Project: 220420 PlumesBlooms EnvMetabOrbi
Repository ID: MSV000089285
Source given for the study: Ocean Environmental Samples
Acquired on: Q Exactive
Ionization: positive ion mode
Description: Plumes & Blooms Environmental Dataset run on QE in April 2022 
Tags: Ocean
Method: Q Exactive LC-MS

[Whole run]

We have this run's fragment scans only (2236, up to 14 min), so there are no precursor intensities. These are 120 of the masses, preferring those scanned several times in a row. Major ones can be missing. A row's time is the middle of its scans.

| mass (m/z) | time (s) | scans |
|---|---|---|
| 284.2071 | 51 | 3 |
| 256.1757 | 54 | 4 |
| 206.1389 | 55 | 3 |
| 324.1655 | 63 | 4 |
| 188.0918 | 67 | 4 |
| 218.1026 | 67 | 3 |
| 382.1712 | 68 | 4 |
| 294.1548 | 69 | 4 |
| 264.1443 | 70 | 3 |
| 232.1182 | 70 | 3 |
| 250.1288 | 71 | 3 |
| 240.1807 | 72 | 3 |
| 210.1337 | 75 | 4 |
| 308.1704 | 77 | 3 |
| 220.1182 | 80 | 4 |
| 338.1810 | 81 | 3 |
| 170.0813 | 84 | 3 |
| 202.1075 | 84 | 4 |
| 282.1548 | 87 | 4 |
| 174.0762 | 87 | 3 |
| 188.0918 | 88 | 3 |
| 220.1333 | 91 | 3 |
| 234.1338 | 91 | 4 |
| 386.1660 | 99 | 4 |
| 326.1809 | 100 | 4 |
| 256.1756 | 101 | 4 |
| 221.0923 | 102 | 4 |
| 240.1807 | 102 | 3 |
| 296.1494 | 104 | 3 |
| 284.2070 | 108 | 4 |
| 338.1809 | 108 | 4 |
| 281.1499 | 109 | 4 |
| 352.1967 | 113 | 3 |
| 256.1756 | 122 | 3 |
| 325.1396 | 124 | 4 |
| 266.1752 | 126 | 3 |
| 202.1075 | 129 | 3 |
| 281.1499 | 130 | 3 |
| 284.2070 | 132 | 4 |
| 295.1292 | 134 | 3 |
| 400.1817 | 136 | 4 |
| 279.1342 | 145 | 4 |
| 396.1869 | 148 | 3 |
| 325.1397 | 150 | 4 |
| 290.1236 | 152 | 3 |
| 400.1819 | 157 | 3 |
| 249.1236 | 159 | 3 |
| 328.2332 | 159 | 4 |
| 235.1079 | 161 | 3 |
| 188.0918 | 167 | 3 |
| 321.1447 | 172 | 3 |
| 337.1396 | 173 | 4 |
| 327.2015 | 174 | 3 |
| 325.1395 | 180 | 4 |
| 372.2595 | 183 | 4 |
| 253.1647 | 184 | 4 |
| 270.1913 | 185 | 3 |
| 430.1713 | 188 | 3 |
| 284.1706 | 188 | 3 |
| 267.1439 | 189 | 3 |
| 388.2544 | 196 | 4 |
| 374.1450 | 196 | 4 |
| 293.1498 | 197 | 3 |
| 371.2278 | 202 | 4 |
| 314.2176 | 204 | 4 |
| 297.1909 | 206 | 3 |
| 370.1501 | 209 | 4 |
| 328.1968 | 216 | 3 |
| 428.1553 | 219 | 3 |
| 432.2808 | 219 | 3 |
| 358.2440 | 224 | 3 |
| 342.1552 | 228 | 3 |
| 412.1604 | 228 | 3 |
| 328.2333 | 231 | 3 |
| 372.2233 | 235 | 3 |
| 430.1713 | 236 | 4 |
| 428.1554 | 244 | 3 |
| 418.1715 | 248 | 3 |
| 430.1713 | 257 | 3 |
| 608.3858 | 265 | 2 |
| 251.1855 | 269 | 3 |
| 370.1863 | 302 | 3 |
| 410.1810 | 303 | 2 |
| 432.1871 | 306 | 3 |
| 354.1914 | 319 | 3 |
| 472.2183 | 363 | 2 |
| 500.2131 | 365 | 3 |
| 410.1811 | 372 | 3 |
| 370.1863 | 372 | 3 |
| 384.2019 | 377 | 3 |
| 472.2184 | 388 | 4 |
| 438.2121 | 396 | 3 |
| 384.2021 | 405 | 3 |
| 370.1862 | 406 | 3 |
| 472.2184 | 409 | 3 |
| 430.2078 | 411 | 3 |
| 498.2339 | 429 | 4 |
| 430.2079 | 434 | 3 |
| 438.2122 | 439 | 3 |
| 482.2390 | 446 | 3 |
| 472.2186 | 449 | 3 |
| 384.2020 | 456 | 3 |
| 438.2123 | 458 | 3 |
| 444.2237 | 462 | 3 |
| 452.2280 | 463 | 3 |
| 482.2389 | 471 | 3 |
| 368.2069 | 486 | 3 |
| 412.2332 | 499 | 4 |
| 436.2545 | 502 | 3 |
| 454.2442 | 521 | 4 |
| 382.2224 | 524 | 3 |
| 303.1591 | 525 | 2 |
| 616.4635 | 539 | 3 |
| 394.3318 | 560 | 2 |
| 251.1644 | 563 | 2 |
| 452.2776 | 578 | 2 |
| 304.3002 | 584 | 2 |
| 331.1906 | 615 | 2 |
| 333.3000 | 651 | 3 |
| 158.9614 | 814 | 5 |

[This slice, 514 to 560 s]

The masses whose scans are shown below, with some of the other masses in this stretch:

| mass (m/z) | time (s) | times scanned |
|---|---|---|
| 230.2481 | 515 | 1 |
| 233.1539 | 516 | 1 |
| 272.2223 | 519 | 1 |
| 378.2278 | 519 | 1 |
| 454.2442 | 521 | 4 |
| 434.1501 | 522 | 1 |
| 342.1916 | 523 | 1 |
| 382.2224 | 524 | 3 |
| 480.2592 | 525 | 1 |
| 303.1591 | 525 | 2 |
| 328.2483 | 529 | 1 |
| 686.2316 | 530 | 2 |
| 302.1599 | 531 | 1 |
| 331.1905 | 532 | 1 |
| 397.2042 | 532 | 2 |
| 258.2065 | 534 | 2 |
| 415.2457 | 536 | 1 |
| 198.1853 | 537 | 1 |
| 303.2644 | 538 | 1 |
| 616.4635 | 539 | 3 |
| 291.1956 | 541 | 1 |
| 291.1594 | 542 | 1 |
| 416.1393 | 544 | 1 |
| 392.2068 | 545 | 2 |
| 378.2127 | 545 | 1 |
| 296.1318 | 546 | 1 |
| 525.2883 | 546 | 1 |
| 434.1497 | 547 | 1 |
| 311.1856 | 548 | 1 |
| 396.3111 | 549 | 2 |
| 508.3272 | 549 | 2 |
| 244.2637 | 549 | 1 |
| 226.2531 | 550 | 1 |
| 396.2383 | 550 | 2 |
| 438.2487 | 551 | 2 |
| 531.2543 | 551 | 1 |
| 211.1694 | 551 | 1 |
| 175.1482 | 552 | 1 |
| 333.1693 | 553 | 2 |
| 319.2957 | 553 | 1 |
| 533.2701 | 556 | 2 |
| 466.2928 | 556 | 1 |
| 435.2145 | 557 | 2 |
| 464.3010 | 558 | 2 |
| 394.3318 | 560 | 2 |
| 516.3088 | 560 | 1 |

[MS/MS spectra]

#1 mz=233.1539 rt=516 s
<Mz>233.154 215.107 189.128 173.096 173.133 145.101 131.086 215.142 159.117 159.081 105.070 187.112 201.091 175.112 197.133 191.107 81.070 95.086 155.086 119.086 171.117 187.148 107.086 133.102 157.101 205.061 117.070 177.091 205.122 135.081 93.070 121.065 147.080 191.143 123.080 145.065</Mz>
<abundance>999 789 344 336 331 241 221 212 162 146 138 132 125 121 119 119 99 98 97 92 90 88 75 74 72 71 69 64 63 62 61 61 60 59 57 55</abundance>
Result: The ion is C15H21O2+.
Peak formulas, by exact mass: 81.070: C6H9+; 93.070: C7H9+; 95.086: C7H11+; 105.070: C8H9+; 107.086: C8H11+; 117.070: C9H9+; 119.086: C9H11+; 121.065: C8H9O+; 123.080: C8H11O+; 131.086: C10H11+; 133.102: C10H13+; 135.081: C9H11O+ (loss of C6H10O); 145.065: C10H9O+ (loss of C5H12O); 145.101: C11H13+ (loss of C4H8O2); 147.080: C10H11O+ (loss of C5H10O); 155.086: C12H11+; 157.101: C12H13+ (loss of C3H8O2); 159.081: C11H11O+ (loss of C4H10O); 159.117: C12H15+ (loss of C3H6O2); 171.117: C13H15+ (loss of C2H6O2); 173.096: C12H13O+ (loss of C3H8O); 173.133: C13H17+ (loss of C2H4O2); 175.112: C12H15O+ (loss of C3H6O); 177.091: C11H13O2+ (loss of C4H8); 187.112: C13H15O+ (loss of C2H6O); 187.148: C14H19+ (loss of CH2O2); 189.128: C13H17O+ (loss of C2H4O); 191.107: C12H15O2+ (loss of C3H6); 191.143: C13H19O+ (loss of C2H2O); 197.133: C15H17+ (loss of 2 H2O); 205.122: C13H17O2+ (loss of C2H4); 233.154: precursor

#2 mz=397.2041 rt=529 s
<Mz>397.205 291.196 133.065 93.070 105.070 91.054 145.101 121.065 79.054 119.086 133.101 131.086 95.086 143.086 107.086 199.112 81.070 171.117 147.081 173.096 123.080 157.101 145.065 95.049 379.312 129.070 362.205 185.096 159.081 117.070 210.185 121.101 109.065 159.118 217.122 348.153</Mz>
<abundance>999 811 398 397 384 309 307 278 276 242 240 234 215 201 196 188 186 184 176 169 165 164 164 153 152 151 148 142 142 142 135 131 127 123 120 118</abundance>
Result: Formula candidates: C21H33O5S+, score 0.72. Under C21H33O5S+: peaks explained: 291.196 C18H27O3+, 217.122 C14H17O2+, 199.112 C14H15O+, 185.096 C13H13O+, 173.096 C12H13O+, 171.117 C13H15+, 159.118 C12H15+, 159.081 C11H11O+, 157.101 C12H13+, 147.081 C10H11O+, 145.101 C11H13+, 145.065 C10H9O+, 143.086 C11H11+, 133.101 C10H13+, 133.065 C9H9O+, 131.086 C10H11+, 129.070 C10H9+, 123.080 C8H11O+, 121.101 C9H13+, 121.065 C8H9O+, 119.086 C9H11+, 117.070 C9H9+, 109.065 C7H9O+, 107.086 C8H11+, 105.070 C8H9+, 95.086 C7H11+, 95.049 C6H7O+, 93.070 C7H9+, 91.054 C7H7+, 81.070 C6H9+, 79.054 C6H7+. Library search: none.

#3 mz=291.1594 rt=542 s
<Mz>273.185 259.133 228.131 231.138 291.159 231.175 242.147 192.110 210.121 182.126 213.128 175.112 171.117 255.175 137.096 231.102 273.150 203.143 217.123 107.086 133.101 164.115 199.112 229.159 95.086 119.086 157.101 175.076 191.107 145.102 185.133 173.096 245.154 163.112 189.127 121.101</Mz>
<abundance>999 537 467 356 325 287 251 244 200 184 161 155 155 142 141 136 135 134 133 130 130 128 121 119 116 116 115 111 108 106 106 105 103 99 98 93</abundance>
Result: The ion is C17H23O4+.
Peak formulas, by exact mass: 95.086: C7H11+; 107.086: C8H11+; 119.086: C9H11+; 121.101: C9H13+; 133.101: C10H13+; 137.096: C9H13O+; 145.102: C11H13+; 157.101: C12H13+; 163.112: C11H15O+; 171.117: C13H15+; 173.096: C12H13O+; 175.076: C11H11O2+; 175.112: C12H15O+; 185.133: C14H17+; 189.127: C13H17O+; 191.107: C12H15O2+; 199.112: C14H15O+ (loss of C3H8O3); 203.143: C14H19O+ (loss of C3H4O3); 213.128: C15H17O+ (loss of C2H6O3); 217.123: C14H17O2+ (loss of C3H6O2); 229.159: C16H21O+ (loss of CH2O3); 231.102: C14H15O3+ (loss of C3H8O); 231.138: C15H19O2+ (loss of C2H4O2); 245.154: C16H21O2+ (loss of CH2O2); 259.133: C16H19O3+ (loss of CH4O); 273.150: C17H21O3+ (loss of H2O); 291.159: precursor

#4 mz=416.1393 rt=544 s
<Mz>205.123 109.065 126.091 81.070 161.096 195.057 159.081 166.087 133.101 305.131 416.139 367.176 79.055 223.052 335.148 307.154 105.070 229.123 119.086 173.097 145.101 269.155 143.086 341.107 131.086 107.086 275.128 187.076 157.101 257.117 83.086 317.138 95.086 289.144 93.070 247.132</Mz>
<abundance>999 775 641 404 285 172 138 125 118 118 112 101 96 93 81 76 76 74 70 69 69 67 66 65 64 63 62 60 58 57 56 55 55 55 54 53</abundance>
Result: Best ion formula, uncertain: C20H28Cl2NO4+. Another ion of the same compound would help confirm this.
Peak formulas, by exact mass: 79.055: C6H7+; 81.070: C6H9+; 83.086: C6H11+; 93.070: C7H9+; 95.086: C7H11+; 105.070: C8H9+; 107.086: C8H11+; 109.065: C7H9O+; 119.086: C9H11+; 126.091: C7H12NO+; 131.086: C10H11+; 133.101: C10H13+; 143.086: C11H11+; 145.101: C11H13+; 157.101: C12H13+; 159.081: C11H11O+; 161.096: C11H13O+; 166.087: C9H12NO2+; 173.097: C12H13O+; 187.076: C12H11O2+; 195.057: C11H12ClO+; 205.123: C13H17O2+; 223.052: C12H12ClO2+; 229.123: C15H17O2+; 269.155: C18H21O2+; 275.128: C16H19O4+; 289.144: C17H21O4+; 305.131: C18H22ClO2+; 341.107: C18H23Cl2O2+ (loss of C2H5NO2); 416.139: precursor

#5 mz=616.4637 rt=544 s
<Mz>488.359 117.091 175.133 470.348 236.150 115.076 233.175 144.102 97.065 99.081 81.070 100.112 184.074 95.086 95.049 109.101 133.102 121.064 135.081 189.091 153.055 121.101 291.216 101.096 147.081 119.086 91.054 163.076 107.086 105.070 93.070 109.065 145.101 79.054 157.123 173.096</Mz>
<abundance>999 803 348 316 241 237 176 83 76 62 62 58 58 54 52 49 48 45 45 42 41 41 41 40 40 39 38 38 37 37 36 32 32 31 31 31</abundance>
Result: Best ion formula, uncertain: C30H66NO11+.
Peak formulas, by exact mass: 81.070: C6H9+; 95.049: C6H7O+; 95.086: C7H11+; 97.065: C6H9O+; 99.081: C6H11O+; 101.096: C6H13O+; 109.101: C8H13+; 115.076: C6H11O2+; 117.091: C6H13O2+; 121.064: C8H9O+; 121.101: C9H13+; 133.102: C10H13+; 135.081: C9H11O+; 153.055: C8H9O3+; 175.133: C9H19O3+; 189.091: C12H13O2+; 233.175: C12H25O4+; 236.150: C10H22NO5+; 291.216: C15H31O5+

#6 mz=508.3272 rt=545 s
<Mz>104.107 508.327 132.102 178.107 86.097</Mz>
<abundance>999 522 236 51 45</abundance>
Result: Likely CCC=CCC=CCC=CCC=CCC=CCC(=O)OCC(O)COC(OCC[N+](C)(C)C)C(=O)[O-] or a close isomer (C28H45NO7, [M+H]+).
Peak formulas, by exact mass: 86.097: C5H12N+; 104.107: C5H14NO+; 132.102: C6H14NO2+; 178.107: C7H16NO4+; 508.327: precursor

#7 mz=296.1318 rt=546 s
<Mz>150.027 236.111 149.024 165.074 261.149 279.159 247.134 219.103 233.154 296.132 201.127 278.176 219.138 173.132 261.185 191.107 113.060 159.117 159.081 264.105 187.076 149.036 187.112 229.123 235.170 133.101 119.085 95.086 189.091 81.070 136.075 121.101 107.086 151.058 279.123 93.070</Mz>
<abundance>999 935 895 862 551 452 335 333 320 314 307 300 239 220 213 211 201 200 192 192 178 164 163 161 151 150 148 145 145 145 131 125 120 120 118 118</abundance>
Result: Likely formula C15H21NO3S ([M+H]+, ion C15H22NO3S+).
Peak formulas, by exact mass: 81.070: C6H9+; 93.070: C7H9+; 95.086: C7H11+; 107.086: C8H11+; 113.060: C6H9O2+; 119.085: C9H11+; 121.101: C9H13+; 133.101: C10H13+; 136.075: C8H10NO+; 149.024: C8H5O3+; 151.058: C9H11S+; 159.081: C11H11O+; 159.117: C12H15+; 165.074: C10H13S+; 173.132: C13H17+; 187.076: C12H11O2+; 187.112: C13H15O+; 189.091: C12H13O2+; 191.107: C12H15O2+; 201.127: C14H17O+ (loss of CH5NO2S); 219.103: C13H15O3+ (loss of C2H7NS); 219.138: C14H19O2+ (loss of CH3NOS); 229.123: C15H17O2+; 233.154: C15H21O2+ (loss of HNOS); 236.111: C13H18NOS+ (loss of C2H4O2); 247.134: C15H19O3+ (loss of H3NS); 264.105: C14H18NO2S+ (loss of CH4O); 296.132: precursor

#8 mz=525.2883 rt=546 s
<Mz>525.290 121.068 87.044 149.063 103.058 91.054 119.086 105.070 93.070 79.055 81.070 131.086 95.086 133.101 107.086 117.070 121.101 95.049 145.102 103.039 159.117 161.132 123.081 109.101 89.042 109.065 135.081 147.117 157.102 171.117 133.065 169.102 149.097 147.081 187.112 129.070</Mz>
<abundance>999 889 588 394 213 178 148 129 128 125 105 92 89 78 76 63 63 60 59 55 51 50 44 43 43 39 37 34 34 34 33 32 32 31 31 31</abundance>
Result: Formula candidates: C28H45O7S+, score 0.85. If right, neutral C28H44O7S, [M+H]+. Under C28H45O7S+: fragment formulas: 161.132 C12H17+, 159.117 C12H15+, 149.063 C6H13O2S+, 145.102 C11H13+, 135.081 C9H11O+, 133.101 C10H13+, 131.086 C10H11+, 123.081 C8H11O+, 121.101 C9H13+, 121.068 C5H13OS+, 119.086 C9H11+, 117.070 C9H9+, 109.101 C8H13+, 109.065 C7H9O+, 107.086 C8H11+, 105.070 C8H9+, 103.058 C5H11S+, 103.039 C4H7O3+, 95.086 C7H11+, 95.049 C6H7O+, 93.070 C7H9+, 91.054 C7H7+, 89.042 C4H9S+, 87.044 C4H7O2+, 81.070 C6H9+, 79.055 C6H7+. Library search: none.

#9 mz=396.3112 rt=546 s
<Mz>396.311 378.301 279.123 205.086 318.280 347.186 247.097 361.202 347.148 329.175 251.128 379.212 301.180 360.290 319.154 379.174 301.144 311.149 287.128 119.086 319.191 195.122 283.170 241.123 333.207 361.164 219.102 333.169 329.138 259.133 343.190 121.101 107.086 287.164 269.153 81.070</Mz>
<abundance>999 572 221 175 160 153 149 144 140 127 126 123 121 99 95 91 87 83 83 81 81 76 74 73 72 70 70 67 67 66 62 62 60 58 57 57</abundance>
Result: The ion is C23H42NO4+.

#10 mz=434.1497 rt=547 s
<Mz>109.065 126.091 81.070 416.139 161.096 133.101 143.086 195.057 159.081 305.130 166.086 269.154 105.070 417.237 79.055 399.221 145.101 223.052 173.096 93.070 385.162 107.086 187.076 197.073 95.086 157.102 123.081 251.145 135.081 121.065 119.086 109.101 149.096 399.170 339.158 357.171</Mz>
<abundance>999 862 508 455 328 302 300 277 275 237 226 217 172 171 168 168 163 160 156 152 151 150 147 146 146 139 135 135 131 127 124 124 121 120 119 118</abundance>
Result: Likely formula C20H29Cl2NO5 ([M+H]+, ion C20H30Cl2NO5+). A better scan would help confirm this.
Peak formulas, by exact mass: 79.055: C6H7+; 81.070: C6H9+; 93.070: C7H9+; 95.086: C7H11+; 105.070: C8H9+; 107.086: C8H11+; 109.065: C7H9O+; 109.101: C8H13+; 119.086: C9H11+; 121.065: C8H9O+; 123.081: C8H11O+; 126.091: C7H12NO+; 133.101: C10H13+; 135.081: C9H11O+; 143.086: C11H11+; 145.101: C11H13+; 149.096: C10H13O+; 157.102: C12H13+; 159.081: C11H11O+; 161.096: C11H13O+; 166.086: C9H12NO2+; 173.096: C12H13O+; 187.076: C12H11O2+; 195.057: C11H12ClO+; 197.073: C11H14ClO+; 223.052: C12H12ClO2+; 269.154: C18H21O2+; 305.130: C18H22ClO2+; 357.171: C18H28ClNO4+•; 416.139: C20H28Cl2NO4+ (loss of H2O)

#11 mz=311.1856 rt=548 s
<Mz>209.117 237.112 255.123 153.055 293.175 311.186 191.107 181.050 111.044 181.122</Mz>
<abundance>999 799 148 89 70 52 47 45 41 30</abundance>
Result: Likely formula C17H26O5 ([M+H]+, ion C17H27O5+).
Peak formulas, by exact mass: 111.044: C6H7O2+; 153.055: C8H9O3+; 181.050: C9H9O4+; 191.107: C12H15O2+; 209.117: C12H17O3+; 237.112: C13H17O4+ (loss of C4H10O); 255.123: C13H19O5+ (loss of C4H8); 293.175: C17H25O4+ (loss of H2O); 311.186: precursor

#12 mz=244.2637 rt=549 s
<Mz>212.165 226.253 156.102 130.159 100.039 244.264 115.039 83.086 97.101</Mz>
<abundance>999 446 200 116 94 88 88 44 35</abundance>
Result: The ion is C15H34NO+. Much of the strong signal is not assigned to this ion.

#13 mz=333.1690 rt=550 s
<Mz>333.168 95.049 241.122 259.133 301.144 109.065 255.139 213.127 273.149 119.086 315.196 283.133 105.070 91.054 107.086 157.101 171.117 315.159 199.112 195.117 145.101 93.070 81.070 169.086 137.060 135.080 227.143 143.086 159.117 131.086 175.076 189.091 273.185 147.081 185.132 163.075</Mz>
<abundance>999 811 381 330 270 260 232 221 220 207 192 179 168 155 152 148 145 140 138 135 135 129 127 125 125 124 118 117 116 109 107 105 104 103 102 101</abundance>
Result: Losses from the precursor: H2O to 315.159, CH4O to 301.144, C2H4O2 to 273.149, C6H10O5 to 171.117. Formula candidates: C19H25O5+, score 0.80. Under C19H25O5+: assigned product ions: 315.159 C19H23O4+, 301.144 C18H21O4+, 283.133 C18H19O3+, 273.149 C17H21O3+, 259.133 C16H19O3+, 255.139 C17H19O2+, 241.122 C16H17O2+, 227.143 C16H19O+, 213.127 C15H17O+, 199.112 C14H15O+, 195.117 C15H15+, 189.091 C12H13O2+, 185.132 C14H17+, 175.076 C11H11O2+, 171.117 C13H15+, 169.086 C9H13O3+, 163.075 C10H11O2+, 159.117 C12H15+, 157.101 C12H13+, 147.081 C10H11O+, 145.101 C11H13+, 143.086 C11H11+, 137.060 C8H9O2+, 135.080 C9H11O+, 131.086 C10H11+, 119.086 C9H11+, 109.065 C7H9O+, 107.086 C8H11+, 105.070 C8H9+, 95.049 C6H7O+, 93.070 C7H9+, 91.054 C7H7+, 81.070 C6H9+. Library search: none. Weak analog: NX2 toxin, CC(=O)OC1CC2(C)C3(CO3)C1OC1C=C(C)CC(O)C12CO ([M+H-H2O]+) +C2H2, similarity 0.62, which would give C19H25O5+.

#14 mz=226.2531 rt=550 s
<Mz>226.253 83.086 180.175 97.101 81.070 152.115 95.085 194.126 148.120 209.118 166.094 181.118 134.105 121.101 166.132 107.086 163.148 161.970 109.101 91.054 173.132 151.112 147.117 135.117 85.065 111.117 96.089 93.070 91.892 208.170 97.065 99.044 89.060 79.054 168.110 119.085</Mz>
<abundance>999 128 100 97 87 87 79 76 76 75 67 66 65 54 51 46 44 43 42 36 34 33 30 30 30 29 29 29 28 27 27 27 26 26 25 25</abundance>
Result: Best ion formula, uncertain: C15H32N+.

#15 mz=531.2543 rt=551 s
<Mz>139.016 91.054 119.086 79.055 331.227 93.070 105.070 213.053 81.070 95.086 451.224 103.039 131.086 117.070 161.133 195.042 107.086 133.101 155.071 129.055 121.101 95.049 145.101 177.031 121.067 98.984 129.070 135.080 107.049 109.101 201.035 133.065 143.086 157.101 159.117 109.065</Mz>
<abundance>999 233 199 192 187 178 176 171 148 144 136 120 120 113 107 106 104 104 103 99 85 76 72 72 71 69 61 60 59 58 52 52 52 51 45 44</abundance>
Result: Fragments with one fitting formula: 161.133 C12H17+, 157.101 C12H13+, 155.071 C8H11O3+, 145.101 C11H13+, 143.086 C11H11+, 135.080 C9H11O+, 133.101 C10H13+, 131.086 C10H11+, 129.070 C10H9+, 129.055 C6H9O3+, 121.101 C9H13+, 119.086 C9H11+, 117.070 C9H9+, 109.101 C8H13+, 107.086 C8H11+, 107.049 C7H7O+, 105.070 C8H9+, 103.039 C4H7O3+, 95.086 C7H11+, 95.049 C6H7O+, 93.070 C7H9+, 91.054 C7H7+, 81.070 C6H9+, 79.055 C6H7+. Often a marker: 91.054 (benzyl or tropylium); isomers are possible. Formula candidates: C26H44O7PS+, score 0.10. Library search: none.

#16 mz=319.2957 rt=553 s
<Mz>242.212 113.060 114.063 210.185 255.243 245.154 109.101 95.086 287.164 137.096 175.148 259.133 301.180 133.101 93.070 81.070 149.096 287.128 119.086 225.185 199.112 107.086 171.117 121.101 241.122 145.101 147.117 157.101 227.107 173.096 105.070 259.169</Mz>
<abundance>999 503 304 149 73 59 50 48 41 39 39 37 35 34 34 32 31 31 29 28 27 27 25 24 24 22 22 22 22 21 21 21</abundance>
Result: Fragments with one fitting formula: 113.060 C6H9O2+, 109.101 C8H13+. No confident formula. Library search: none.

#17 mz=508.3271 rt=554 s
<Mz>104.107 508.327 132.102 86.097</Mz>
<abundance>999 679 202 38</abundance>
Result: Likely CCC=CCC=CCC=CCC=CCC=CCC(=O)OCC(O)COC(OCC[N+](C)(C)C)C(=O)[O-] or a close isomer (C28H45NO7, [M+H]+).
Peak formulas, by exact mass: 104.107: C5H14NO+; 132.102: C6H14NO2+; 508.327: precursor

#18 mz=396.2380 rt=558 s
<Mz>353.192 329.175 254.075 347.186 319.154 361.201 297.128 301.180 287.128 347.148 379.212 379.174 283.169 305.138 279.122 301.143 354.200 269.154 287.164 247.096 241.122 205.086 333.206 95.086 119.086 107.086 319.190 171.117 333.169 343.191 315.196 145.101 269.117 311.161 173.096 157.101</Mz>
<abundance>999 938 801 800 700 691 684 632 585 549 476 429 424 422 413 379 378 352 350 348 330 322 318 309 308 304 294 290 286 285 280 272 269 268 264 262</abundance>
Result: Likely formula C21H30O6 ([M+NH4]+, ion C21H34NO6+). A better scan would help confirm this.
Peak formulas, by exact mass: 95.086: C7H11+; 107.086: C8H11+; 119.086: C9H11+; 145.101: C11H13+; 157.101: C12H13+; 171.117: C13H15+; 173.096: C12H13O+; 205.086: C12H13O3+; 269.154: C18H21O2+; 283.169: C19H23O2+; 287.164: C18H23O3+; 301.143: C18H21O4+; 301.180: C19H25O3+; 315.196: C20H27O3+; 319.154: C18H23O5+; 319.190: C19H27O4+ (loss of C2H7NO2); 329.175: C20H25O4+; 333.206: C20H29O4+ (loss of CH5NO2); 343.191: C21H27O4+ (loss of 2 H2O + NH3); 347.186: C20H27O5+; 361.201: C21H29O5+ (loss of H2O + NH3); 379.212: C21H31O6+ (loss of NH3)

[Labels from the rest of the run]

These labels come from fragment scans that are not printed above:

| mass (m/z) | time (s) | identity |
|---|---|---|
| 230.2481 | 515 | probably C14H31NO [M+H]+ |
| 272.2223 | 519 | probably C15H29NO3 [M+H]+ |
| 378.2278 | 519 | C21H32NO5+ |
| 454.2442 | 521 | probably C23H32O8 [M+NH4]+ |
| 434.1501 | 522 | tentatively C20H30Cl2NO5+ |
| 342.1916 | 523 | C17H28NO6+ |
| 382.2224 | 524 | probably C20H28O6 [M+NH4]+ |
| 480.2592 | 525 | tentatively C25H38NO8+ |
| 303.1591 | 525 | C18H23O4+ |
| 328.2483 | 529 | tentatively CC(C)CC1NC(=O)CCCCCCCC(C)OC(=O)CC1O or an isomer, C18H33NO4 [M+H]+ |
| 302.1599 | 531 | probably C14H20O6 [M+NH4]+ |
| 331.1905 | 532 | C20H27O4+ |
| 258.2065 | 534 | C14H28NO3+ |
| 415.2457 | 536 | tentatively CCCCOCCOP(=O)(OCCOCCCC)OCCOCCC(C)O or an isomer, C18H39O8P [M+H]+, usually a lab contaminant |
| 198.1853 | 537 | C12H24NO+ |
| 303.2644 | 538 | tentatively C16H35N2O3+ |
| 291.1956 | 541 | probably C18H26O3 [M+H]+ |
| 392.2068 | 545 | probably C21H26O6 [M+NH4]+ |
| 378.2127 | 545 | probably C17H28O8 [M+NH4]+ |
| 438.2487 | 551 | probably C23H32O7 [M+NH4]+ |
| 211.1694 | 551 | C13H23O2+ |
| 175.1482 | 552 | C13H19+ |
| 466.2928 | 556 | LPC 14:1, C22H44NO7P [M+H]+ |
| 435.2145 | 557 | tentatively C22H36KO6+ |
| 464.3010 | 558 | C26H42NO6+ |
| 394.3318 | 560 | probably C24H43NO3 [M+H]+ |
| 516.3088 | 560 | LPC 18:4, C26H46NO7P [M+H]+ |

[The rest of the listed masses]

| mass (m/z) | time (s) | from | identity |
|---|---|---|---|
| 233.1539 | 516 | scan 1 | C15H21O2+ |
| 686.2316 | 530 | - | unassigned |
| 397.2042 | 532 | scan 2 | unassigned |
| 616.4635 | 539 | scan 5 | tentatively C30H66NO11+ |
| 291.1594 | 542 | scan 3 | C17H23O4+ |
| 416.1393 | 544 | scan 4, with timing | probably [M+H-H2O]+ of the molecule that gives 434.1497 (C20H29Cl2NO5) |
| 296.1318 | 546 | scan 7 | probably C15H21NO3S [M+H]+ |
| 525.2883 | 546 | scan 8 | unassigned |
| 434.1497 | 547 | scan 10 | probably C20H29Cl2NO5 [M+H]+ |
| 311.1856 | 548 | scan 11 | probably C17H26O5 [M+H]+ |
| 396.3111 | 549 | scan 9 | probably C23H42NO4+ |
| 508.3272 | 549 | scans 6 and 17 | likely CCC=CCC=CCC=CCC=CCC=CCC(=O)OCC(O)COC(OCC[N+](C)(C)C)C(=O)[O-] or an isomer, C28H45NO7 [M+H]+ |
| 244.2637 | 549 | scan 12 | probably C15H34NO+ (the spectrum may be mixed) |
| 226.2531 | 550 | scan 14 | tentatively C15H32N+ |
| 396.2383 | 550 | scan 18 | probably C21H30O6 [M+NH4]+ |
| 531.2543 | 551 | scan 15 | unassigned |
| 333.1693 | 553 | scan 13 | unassigned |
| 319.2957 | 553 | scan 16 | unassigned |
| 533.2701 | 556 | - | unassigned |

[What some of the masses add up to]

- At 547 s, 2 masses probably come from one molecule, C20H29Cl2NO5: 434.1497 [M+H]+ and 416.1393 [M+H-H2O]+.